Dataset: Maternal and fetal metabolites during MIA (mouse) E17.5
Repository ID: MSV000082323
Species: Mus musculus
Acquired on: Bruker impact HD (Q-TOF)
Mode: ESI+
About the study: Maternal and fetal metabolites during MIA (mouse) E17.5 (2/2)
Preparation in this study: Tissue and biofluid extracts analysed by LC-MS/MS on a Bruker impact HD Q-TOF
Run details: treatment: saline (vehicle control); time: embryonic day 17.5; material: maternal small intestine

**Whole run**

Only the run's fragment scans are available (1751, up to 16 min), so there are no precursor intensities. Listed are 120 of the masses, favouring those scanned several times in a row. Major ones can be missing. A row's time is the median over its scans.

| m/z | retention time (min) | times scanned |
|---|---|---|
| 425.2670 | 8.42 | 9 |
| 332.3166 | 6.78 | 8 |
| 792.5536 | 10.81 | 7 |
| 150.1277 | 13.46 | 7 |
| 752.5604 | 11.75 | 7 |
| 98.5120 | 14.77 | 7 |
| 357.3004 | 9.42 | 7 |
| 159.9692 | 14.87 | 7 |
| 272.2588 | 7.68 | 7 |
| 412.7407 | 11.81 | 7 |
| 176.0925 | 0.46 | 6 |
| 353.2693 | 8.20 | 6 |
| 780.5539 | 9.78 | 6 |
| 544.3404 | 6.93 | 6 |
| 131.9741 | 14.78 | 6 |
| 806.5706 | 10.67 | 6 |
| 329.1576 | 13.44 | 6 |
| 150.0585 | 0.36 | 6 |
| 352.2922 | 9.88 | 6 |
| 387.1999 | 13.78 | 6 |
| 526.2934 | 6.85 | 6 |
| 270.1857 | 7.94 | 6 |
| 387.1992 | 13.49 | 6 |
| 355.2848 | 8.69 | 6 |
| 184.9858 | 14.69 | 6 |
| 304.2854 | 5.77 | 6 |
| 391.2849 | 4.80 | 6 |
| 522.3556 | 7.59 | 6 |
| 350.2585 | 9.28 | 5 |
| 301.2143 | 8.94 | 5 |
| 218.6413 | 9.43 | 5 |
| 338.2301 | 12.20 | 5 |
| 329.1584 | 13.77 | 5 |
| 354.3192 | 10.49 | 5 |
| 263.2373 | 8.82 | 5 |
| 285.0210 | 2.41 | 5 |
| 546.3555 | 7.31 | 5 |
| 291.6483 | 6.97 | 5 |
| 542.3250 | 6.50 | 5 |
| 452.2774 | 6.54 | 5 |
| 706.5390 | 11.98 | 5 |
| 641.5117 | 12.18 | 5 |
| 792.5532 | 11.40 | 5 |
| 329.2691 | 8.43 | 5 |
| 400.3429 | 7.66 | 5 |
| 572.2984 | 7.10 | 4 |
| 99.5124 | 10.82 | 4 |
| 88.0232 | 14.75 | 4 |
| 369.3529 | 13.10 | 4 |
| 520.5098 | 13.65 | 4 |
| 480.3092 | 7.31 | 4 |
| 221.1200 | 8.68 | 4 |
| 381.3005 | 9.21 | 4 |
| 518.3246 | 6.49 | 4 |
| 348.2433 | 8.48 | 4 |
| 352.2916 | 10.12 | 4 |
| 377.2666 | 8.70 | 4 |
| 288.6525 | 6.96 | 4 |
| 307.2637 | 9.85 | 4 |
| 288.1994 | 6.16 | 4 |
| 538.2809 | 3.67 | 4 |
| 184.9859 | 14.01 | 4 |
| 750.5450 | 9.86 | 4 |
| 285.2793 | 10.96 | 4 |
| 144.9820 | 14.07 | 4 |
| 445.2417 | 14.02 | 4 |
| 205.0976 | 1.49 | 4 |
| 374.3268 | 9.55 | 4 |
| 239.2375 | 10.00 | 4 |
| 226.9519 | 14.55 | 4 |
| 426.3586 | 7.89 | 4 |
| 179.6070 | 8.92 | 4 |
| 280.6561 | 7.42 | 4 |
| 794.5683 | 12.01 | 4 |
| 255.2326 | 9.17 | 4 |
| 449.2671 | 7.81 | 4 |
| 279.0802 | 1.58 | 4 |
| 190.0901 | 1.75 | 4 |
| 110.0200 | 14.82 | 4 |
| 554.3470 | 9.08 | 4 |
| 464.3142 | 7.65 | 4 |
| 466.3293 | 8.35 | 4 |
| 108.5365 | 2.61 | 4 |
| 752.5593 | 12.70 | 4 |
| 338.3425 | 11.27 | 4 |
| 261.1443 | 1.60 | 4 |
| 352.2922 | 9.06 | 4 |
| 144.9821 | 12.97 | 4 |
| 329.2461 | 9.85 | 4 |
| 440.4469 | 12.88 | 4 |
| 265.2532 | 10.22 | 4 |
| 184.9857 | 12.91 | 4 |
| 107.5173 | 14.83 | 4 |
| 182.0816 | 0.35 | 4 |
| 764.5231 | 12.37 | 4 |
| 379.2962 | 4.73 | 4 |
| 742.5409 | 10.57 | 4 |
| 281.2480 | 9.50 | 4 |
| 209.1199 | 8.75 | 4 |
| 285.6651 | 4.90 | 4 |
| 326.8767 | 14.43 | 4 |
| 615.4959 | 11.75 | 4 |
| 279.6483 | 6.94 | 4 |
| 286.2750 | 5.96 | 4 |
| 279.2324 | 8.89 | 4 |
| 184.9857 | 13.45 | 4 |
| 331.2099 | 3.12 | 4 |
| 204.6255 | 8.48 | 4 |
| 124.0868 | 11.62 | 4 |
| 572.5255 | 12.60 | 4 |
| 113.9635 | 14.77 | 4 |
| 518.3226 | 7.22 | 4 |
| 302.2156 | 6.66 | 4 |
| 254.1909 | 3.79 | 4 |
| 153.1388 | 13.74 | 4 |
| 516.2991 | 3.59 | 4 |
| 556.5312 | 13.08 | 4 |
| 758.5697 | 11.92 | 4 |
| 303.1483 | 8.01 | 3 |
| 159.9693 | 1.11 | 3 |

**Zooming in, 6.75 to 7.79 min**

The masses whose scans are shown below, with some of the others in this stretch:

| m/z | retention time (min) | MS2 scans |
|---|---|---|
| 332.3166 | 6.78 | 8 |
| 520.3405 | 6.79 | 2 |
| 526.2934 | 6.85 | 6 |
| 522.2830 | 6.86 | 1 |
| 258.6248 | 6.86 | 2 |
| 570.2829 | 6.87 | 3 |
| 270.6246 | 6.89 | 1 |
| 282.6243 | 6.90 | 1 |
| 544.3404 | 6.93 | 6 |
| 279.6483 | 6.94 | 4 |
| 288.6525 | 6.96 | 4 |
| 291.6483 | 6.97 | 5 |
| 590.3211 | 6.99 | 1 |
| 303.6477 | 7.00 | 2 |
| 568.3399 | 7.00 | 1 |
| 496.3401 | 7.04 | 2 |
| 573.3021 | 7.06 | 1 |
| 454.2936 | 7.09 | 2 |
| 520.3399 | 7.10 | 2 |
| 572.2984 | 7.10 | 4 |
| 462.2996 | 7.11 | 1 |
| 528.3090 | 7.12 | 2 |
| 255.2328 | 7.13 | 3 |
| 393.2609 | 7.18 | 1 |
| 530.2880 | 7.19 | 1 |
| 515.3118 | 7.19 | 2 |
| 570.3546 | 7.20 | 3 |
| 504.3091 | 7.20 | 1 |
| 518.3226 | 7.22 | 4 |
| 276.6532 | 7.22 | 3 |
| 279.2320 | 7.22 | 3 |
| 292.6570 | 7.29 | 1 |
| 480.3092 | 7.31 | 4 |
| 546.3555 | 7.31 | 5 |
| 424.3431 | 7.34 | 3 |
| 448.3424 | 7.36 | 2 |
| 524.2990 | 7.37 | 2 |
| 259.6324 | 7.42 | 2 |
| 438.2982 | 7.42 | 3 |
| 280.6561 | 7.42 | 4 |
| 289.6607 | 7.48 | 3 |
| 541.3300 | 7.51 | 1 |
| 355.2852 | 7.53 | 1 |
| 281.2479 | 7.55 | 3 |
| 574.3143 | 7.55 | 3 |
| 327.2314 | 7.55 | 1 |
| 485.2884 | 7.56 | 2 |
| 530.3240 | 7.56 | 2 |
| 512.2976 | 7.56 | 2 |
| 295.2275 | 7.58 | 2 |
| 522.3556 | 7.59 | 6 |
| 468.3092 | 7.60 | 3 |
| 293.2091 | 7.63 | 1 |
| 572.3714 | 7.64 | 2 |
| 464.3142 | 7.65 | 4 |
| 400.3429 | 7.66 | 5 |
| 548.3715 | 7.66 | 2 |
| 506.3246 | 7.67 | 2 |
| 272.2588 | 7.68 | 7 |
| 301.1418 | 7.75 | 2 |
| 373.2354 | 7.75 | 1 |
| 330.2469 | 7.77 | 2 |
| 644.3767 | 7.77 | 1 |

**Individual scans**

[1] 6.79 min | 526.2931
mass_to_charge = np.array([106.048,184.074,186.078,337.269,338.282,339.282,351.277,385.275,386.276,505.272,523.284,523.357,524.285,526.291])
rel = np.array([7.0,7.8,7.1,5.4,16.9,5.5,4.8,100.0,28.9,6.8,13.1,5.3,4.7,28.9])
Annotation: Ion formula C27H45NO7P+; adduct and structure open. Estimated probability 1.00.
Assigned peaks:
- m/z 184.074 C5H15NO4P+
- m/z 385.275 C25H37O3+ loss of C2H8NO4P

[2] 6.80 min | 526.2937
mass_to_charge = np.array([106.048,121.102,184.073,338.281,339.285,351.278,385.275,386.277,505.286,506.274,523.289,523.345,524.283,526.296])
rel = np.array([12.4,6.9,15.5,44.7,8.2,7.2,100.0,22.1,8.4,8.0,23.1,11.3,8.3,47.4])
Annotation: Ion formula C27H45NO7P+; adduct and structure open. Estimated probability 1.00.
Assigned peaks:
- m/z 121.102 C9H13+
- m/z 184.073 C5H15NO4P+
- m/z 385.275 C25H37O3+ loss of C2H8NO4P
- m/z 526.296 C27H45NO7P+ (precursor)

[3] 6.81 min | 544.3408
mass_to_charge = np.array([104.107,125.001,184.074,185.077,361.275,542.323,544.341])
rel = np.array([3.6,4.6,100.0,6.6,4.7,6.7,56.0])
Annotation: Ion C28H51NO7P+, likely [M+H]+ of C28H50NO7P; structure open. Estimated probability 0.96. Class: Glycerophospholipids.
Assigned peaks:
- m/z 184.074 C5H15NO4P+
- m/z 361.275 C23H37O3+ loss of C5H14NO4P
- m/z 544.341 C28H51NO7P+ (precursor)

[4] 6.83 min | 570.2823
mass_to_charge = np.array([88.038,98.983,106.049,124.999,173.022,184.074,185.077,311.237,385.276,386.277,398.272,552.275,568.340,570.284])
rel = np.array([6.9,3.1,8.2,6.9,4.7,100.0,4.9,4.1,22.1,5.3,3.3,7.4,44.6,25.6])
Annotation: Tentatively the lipid LPS 22:6 (C28H44NO9P, [M+H]+). Estimated probability 0.67.
Assigned peaks:
- m/z 106.049 C3H8NO3+
- m/z 124.999 C2H6O4P+
- m/z 184.074 C5H15NO4P+
- m/z 311.237 C22H31O+
- m/z 570.284 C28H45NO9P+ (precursor)

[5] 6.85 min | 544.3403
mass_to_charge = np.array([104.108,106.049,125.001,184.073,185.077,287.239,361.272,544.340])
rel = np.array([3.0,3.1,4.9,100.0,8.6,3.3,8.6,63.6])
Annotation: LPC 20:4, C28H50NO7P, [M+H]+; lysophosphatidylcholine by its class-specific fragments.
Assigned peaks:
- m/z 184.073 C5H15NO4P+
- m/z 544.340 C28H51NO7P+ (precursor)

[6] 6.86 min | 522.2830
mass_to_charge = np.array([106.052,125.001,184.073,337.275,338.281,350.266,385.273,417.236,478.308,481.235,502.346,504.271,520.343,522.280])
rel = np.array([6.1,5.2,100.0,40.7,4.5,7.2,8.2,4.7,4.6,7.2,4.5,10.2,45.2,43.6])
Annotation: Likely the lipid LPS 18:2 (C24H44NO9P, [M+H]+). Estimated probability 0.87.
Assigned peaks:
- m/z 125.001 C2H6O4P+
- m/z 184.073 C5H15NO4P+
- m/z 504.271 C24H43NO8P+ loss of H2O
- m/z 522.280 C24H45NO9P+ (precursor)

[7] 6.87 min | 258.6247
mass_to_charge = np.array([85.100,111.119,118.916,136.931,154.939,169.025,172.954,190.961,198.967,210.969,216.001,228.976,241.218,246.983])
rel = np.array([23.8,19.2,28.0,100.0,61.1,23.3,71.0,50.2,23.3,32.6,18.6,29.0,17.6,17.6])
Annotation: Reads as inorganic or metal-containing ion. Estimated probability 0.65.

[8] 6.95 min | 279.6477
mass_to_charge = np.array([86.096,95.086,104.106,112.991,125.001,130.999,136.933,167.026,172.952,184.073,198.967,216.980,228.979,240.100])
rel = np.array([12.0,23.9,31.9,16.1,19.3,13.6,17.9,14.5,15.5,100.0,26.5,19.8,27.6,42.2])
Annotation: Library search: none. No confident formula.

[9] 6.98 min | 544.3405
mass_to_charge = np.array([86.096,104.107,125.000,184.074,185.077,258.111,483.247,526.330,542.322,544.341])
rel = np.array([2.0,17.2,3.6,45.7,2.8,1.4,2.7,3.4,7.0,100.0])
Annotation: [M+H]+ of LPC 20:4, C28H50NO7P (rule-based lipid annotation).
Assigned peaks:
- m/z 86.096 C5H12N+
- m/z 104.107 C5H14NO+
- m/z 125.000 C2H6O4P+
- m/z 184.074 C5H15NO4P+
- m/z 526.330 C28H49NO6P+ loss of H2O
- m/z 544.341 C28H51NO7P+ (precursor)

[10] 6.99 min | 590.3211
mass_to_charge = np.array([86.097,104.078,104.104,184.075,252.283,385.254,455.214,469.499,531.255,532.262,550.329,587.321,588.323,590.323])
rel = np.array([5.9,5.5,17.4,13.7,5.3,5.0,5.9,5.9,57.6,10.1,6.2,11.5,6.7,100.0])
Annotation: Tentative composition C30H50NNaO7P+. This scan alone may not settle the call.

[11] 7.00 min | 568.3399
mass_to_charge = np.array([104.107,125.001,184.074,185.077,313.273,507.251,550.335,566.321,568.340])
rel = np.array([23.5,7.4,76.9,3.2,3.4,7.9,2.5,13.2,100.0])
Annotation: Fragments are those of a lysophosphatidylcholine. Mass fits LPC 22:6, C30H50NO7P, as [M+H]+.
Assigned peaks:
- m/z 104.107 C5H14NO+
- m/z 125.001 C2H6O4P+
- m/z 184.074 C5H15NO4P+
- m/z 568.340 C30H51NO7P+ (precursor)

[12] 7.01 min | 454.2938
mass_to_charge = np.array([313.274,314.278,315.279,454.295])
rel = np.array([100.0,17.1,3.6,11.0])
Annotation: LPE 16:0, C21H44NO7P, [M+H]+; lysophosphatidylethanolamine by its class-specific fragments.
Assigned peaks:
- m/z 313.274 C19H37O3+ loss of C2H8NO4P
- m/z 454.295 C21H45NO7P+ (precursor)

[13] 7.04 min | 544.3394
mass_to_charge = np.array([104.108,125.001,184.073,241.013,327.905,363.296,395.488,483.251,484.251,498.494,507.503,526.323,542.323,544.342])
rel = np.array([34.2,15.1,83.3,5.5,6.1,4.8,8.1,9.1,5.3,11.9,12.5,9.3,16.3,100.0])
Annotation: [M+H]+ of LPC 20:4, C28H50NO7P (rule-based lipid annotation).
Assigned peaks:
- m/z 104.108 C5H14NO+
- m/z 184.073 C5H15NO4P+
- m/z 544.342 C28H51NO7P+ (precursor)

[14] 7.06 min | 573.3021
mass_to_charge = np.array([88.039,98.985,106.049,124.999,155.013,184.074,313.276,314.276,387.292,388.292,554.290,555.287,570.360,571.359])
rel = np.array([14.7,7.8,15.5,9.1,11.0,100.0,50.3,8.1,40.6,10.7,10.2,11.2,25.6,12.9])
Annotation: Tentatively the lipid LPS 22:5 (C28H46NO9P, [M+H]+). What was isolated is the M+1 isotope of that ion. Estimated probability 0.59.

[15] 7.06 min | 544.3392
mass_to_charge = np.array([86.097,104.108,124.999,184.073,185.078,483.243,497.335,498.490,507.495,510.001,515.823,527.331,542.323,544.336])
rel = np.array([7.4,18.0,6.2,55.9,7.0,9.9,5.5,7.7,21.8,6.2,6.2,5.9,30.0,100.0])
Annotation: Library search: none. No confident formula. Fragments with one fitting formula: 86.097 C5H12N+.

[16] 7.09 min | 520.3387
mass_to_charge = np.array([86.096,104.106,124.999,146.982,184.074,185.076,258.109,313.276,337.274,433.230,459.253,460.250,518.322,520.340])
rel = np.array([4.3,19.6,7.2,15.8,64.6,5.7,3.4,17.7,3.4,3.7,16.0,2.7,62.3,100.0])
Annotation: Ion C26H51NO7P+, likely [M+H]+ of C26H50NO7P; structure open.

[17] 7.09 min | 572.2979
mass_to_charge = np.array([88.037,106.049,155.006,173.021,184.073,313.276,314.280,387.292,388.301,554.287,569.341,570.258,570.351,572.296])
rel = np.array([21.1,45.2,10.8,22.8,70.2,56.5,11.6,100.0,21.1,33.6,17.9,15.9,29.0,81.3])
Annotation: Tentative composition C28H47NO9P+. This scan alone may not settle the call.

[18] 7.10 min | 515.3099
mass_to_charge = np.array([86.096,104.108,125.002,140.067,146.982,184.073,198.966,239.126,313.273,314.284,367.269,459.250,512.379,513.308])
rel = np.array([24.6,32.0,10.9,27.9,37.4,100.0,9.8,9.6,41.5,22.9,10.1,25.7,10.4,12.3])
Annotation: Tentatively the lipid PC 14:0;O (C22H44NO9P, [M+NH4]+). Estimated probability 0.59.
Assigned peaks:
- m/z 86.096 C5H12N+
- m/z 104.108 C5H14NO+
- m/z 184.073 C5H15NO4P+
- m/z 313.273 C19H37O3+

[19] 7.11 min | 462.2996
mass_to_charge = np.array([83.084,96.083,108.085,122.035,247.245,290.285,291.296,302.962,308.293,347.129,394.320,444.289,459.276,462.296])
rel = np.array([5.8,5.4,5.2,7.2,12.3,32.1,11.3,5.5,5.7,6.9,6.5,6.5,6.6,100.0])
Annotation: Tentative composition C23H45NO6P+. This scan alone may not settle the call.

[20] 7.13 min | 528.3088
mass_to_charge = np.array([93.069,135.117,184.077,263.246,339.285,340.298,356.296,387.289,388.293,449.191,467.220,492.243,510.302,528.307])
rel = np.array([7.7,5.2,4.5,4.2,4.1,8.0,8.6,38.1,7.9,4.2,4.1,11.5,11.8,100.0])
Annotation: Tentative composition C27H47NO7P+. Estimated probability 0.80.
Assigned peaks:
- m/z 93.069 C7H9+
- m/z 135.117 C10H15+
- m/z 356.296 C24H38NO+ loss of C3H9O6P
- m/z 387.289 C25H39O3+ loss of C2H8NO4P
- m/z 528.307 C27H47NO7P+ (precursor)

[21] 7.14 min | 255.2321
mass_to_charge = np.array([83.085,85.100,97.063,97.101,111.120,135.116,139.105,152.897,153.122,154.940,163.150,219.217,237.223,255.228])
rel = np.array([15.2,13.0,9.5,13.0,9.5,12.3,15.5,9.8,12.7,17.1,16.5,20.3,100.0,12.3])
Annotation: Ion C16H31O2+, likely [M+H]+ of C16H30O2; structure open.

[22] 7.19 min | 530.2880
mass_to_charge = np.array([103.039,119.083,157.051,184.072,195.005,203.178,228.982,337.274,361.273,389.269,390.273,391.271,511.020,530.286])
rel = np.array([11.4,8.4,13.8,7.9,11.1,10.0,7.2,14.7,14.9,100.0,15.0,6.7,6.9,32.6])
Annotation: Tentative composition C26H45NO8P+. Estimated probability 0.79.
Assigned peaks:
- m/z 103.039 C4H7O3+
- m/z 195.005 C5H8O6P+
- m/z 337.274 C21H37O3+ loss of C5H8NO5P
- m/z 361.273 C23H37O3+ loss of C3H8NO5P
- m/z 389.269 C24H37O4+ loss of C2H8NO4P
- m/z 530.286 C26H45NO8P+ (precursor)

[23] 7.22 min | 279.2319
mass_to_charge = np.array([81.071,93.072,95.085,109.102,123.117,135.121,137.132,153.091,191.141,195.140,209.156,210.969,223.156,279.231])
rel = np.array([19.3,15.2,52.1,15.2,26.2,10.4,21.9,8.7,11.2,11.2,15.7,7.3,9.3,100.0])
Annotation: Ion formula C18H31O2+; adduct and structure open. This scan alone may not settle the call. Estimated probability 0.97.
Assigned peaks:
- m/z 81.071 C6H9+ loss of C12H22O2
- m/z 95.085 C7H11+ loss of C11H20O2
- m/z 109.102 C8H13+ loss of C10H18O2
- m/z 123.117 C9H15+ loss of C9H16O2
- m/z 137.132 C10H17+ loss of C8H14O2
- m/z 153.091 C9H13O2+ loss of C9H18
- m/z 279.231 C18H31O2+ (precursor)

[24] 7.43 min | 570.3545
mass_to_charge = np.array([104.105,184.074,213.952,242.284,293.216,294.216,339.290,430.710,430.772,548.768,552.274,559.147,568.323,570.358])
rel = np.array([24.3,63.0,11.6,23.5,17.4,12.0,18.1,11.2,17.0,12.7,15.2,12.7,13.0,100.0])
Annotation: Ion formula C30H53NO7P+; adduct and structure open. This scan alone may not settle the call.

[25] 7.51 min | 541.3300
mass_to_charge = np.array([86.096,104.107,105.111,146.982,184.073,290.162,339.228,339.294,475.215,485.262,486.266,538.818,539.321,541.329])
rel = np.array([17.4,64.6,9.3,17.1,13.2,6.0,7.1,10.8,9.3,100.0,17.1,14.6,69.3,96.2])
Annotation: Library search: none. No confident formula. Fragments with one fitting formula: 104.107 C5H14NO+, 86.096 C5H12N+.

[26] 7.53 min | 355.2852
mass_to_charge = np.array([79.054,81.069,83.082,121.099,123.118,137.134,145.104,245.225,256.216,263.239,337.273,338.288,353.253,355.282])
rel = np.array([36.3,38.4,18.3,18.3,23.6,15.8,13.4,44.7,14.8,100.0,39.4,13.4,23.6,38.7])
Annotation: Ion formula C21H39O4+; adduct and structure open.

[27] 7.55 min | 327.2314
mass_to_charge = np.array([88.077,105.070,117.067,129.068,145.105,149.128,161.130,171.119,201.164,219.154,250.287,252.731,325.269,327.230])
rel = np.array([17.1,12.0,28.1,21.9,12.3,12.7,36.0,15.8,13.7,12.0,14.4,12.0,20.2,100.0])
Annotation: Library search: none. No confident formula. Fragments with one fitting formula: 149.128 C6H17N2O2+, 105.070 C8H9+.

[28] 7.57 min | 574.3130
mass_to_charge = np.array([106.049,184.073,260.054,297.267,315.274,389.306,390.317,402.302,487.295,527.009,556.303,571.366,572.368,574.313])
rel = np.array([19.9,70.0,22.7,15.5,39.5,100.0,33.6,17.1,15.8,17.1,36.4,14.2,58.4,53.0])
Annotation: Tentatively the lipid LPS 22:4 (C28H48NO9P, [M+H]+). This scan alone may not settle the call. Estimated probability 0.68.
Assigned peaks:
- m/z 106.049 C3H8NO3+
- m/z 184.073 C5H15NO4P+
- m/z 389.306 C25H41O3+ loss of C3H8NO6P
- m/z 556.303 C28H47NO8P+ loss of H2O
- m/z 574.313 C28H49NO9P+ (precursor)

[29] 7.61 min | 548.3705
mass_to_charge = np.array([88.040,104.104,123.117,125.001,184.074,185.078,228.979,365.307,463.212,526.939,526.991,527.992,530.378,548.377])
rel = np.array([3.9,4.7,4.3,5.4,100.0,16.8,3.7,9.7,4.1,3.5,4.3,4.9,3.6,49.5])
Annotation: Tentatively the lipid LPC 20:2 (C28H54NO7P, [M+H]+). Estimated probability 0.66.
Assigned peaks:
- m/z 123.117 C9H15+
- m/z 184.074 C5H15NO4P+
- m/z 548.377 C28H55NO7P+ (precursor)

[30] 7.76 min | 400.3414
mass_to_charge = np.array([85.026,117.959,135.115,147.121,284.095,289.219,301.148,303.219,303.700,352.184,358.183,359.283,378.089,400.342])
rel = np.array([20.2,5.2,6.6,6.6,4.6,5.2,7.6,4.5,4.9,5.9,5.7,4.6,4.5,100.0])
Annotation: Tentative composition C23H46NO4+. This scan alone may not settle the call.

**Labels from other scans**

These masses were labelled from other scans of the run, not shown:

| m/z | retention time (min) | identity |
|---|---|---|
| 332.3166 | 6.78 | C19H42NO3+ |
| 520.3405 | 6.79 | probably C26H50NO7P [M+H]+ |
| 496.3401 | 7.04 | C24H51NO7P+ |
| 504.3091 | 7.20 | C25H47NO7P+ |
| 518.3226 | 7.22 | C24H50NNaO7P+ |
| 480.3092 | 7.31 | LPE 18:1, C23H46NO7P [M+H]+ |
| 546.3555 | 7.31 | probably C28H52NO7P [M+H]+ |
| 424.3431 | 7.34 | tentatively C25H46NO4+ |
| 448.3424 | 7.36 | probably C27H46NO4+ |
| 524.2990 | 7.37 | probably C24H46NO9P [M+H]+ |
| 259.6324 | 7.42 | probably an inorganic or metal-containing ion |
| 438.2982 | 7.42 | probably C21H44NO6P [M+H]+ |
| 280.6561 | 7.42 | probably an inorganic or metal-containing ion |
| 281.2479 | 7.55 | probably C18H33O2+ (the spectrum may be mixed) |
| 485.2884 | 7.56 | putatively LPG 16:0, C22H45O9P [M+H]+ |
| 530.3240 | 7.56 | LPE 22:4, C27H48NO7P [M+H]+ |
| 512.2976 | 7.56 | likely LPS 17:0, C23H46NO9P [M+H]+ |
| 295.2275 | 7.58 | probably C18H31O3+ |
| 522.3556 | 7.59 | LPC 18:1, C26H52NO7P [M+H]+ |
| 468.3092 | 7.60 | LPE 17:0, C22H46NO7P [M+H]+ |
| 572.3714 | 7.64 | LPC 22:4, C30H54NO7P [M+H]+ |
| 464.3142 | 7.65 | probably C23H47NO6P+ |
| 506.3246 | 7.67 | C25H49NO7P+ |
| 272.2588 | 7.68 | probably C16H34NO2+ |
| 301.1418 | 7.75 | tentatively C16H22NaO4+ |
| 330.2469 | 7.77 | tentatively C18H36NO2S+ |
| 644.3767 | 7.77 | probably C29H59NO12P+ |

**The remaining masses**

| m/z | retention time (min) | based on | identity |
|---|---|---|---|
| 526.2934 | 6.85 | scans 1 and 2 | C27H45NO7P+ |
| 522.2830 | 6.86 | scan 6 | likely LPS 18:2, C24H44NO9P [M+H]+ |
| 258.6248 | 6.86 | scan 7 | probably an inorganic or metal-containing ion |
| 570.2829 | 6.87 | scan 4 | tentatively LPS 22:6, C28H44NO9P [M+H]+ |
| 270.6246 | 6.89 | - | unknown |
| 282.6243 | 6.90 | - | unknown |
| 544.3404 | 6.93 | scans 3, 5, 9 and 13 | LPC 20:4, C28H50NO7P [M+H]+ |
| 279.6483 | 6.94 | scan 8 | unknown |
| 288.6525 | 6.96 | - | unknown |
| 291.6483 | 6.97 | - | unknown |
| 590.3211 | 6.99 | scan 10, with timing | probably [M+Na]+ of the molecule that gives 568.3399 (LPC 22:6) |
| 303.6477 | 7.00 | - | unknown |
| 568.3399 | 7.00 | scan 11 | LPC 22:6, C30H50NO7P [M+H]+ |
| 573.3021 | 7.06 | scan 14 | perhaps an isotope peak of C28H47NO9P+ |
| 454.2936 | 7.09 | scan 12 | LPE 16:0, C21H44NO7P [M+H]+ |
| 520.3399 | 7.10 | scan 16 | probably C26H50NO7P [M+H]+ |
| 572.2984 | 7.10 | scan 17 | tentatively C28H47NO9P+ |
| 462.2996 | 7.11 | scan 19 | tentatively C23H45NO6P+ |
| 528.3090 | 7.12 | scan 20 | tentatively C27H47NO7P+ |
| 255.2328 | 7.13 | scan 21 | probably C16H30O2 [M+H]+ |
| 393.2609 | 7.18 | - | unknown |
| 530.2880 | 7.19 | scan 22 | tentatively C26H45NO8P+ |
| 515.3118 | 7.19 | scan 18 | tentatively PC 14:0;O, C22H44NO9P [M+NH4]+ |
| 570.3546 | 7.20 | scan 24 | probably C30H53NO7P+ |
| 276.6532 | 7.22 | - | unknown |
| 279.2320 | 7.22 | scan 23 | probably C18H31O2+ |
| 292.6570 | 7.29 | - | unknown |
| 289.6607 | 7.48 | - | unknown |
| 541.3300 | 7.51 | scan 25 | unknown |
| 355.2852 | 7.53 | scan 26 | probably C21H39O4+ |
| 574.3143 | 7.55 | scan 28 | tentatively LPS 22:4, C28H48NO9P [M+H]+ |
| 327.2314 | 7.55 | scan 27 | unknown |
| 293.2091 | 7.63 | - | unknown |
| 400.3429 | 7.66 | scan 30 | tentatively C23H46NO4+ |
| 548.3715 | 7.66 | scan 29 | tentatively LPC 20:2, C28H54NO7P [M+H]+ |
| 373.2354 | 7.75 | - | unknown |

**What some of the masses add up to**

- At 7.00 min, 2 masses probably come from one molecule, LPC 22:6 (C30H50NO7P): 568.3399 [M+H]+ and 590.3211 [M+Na]+.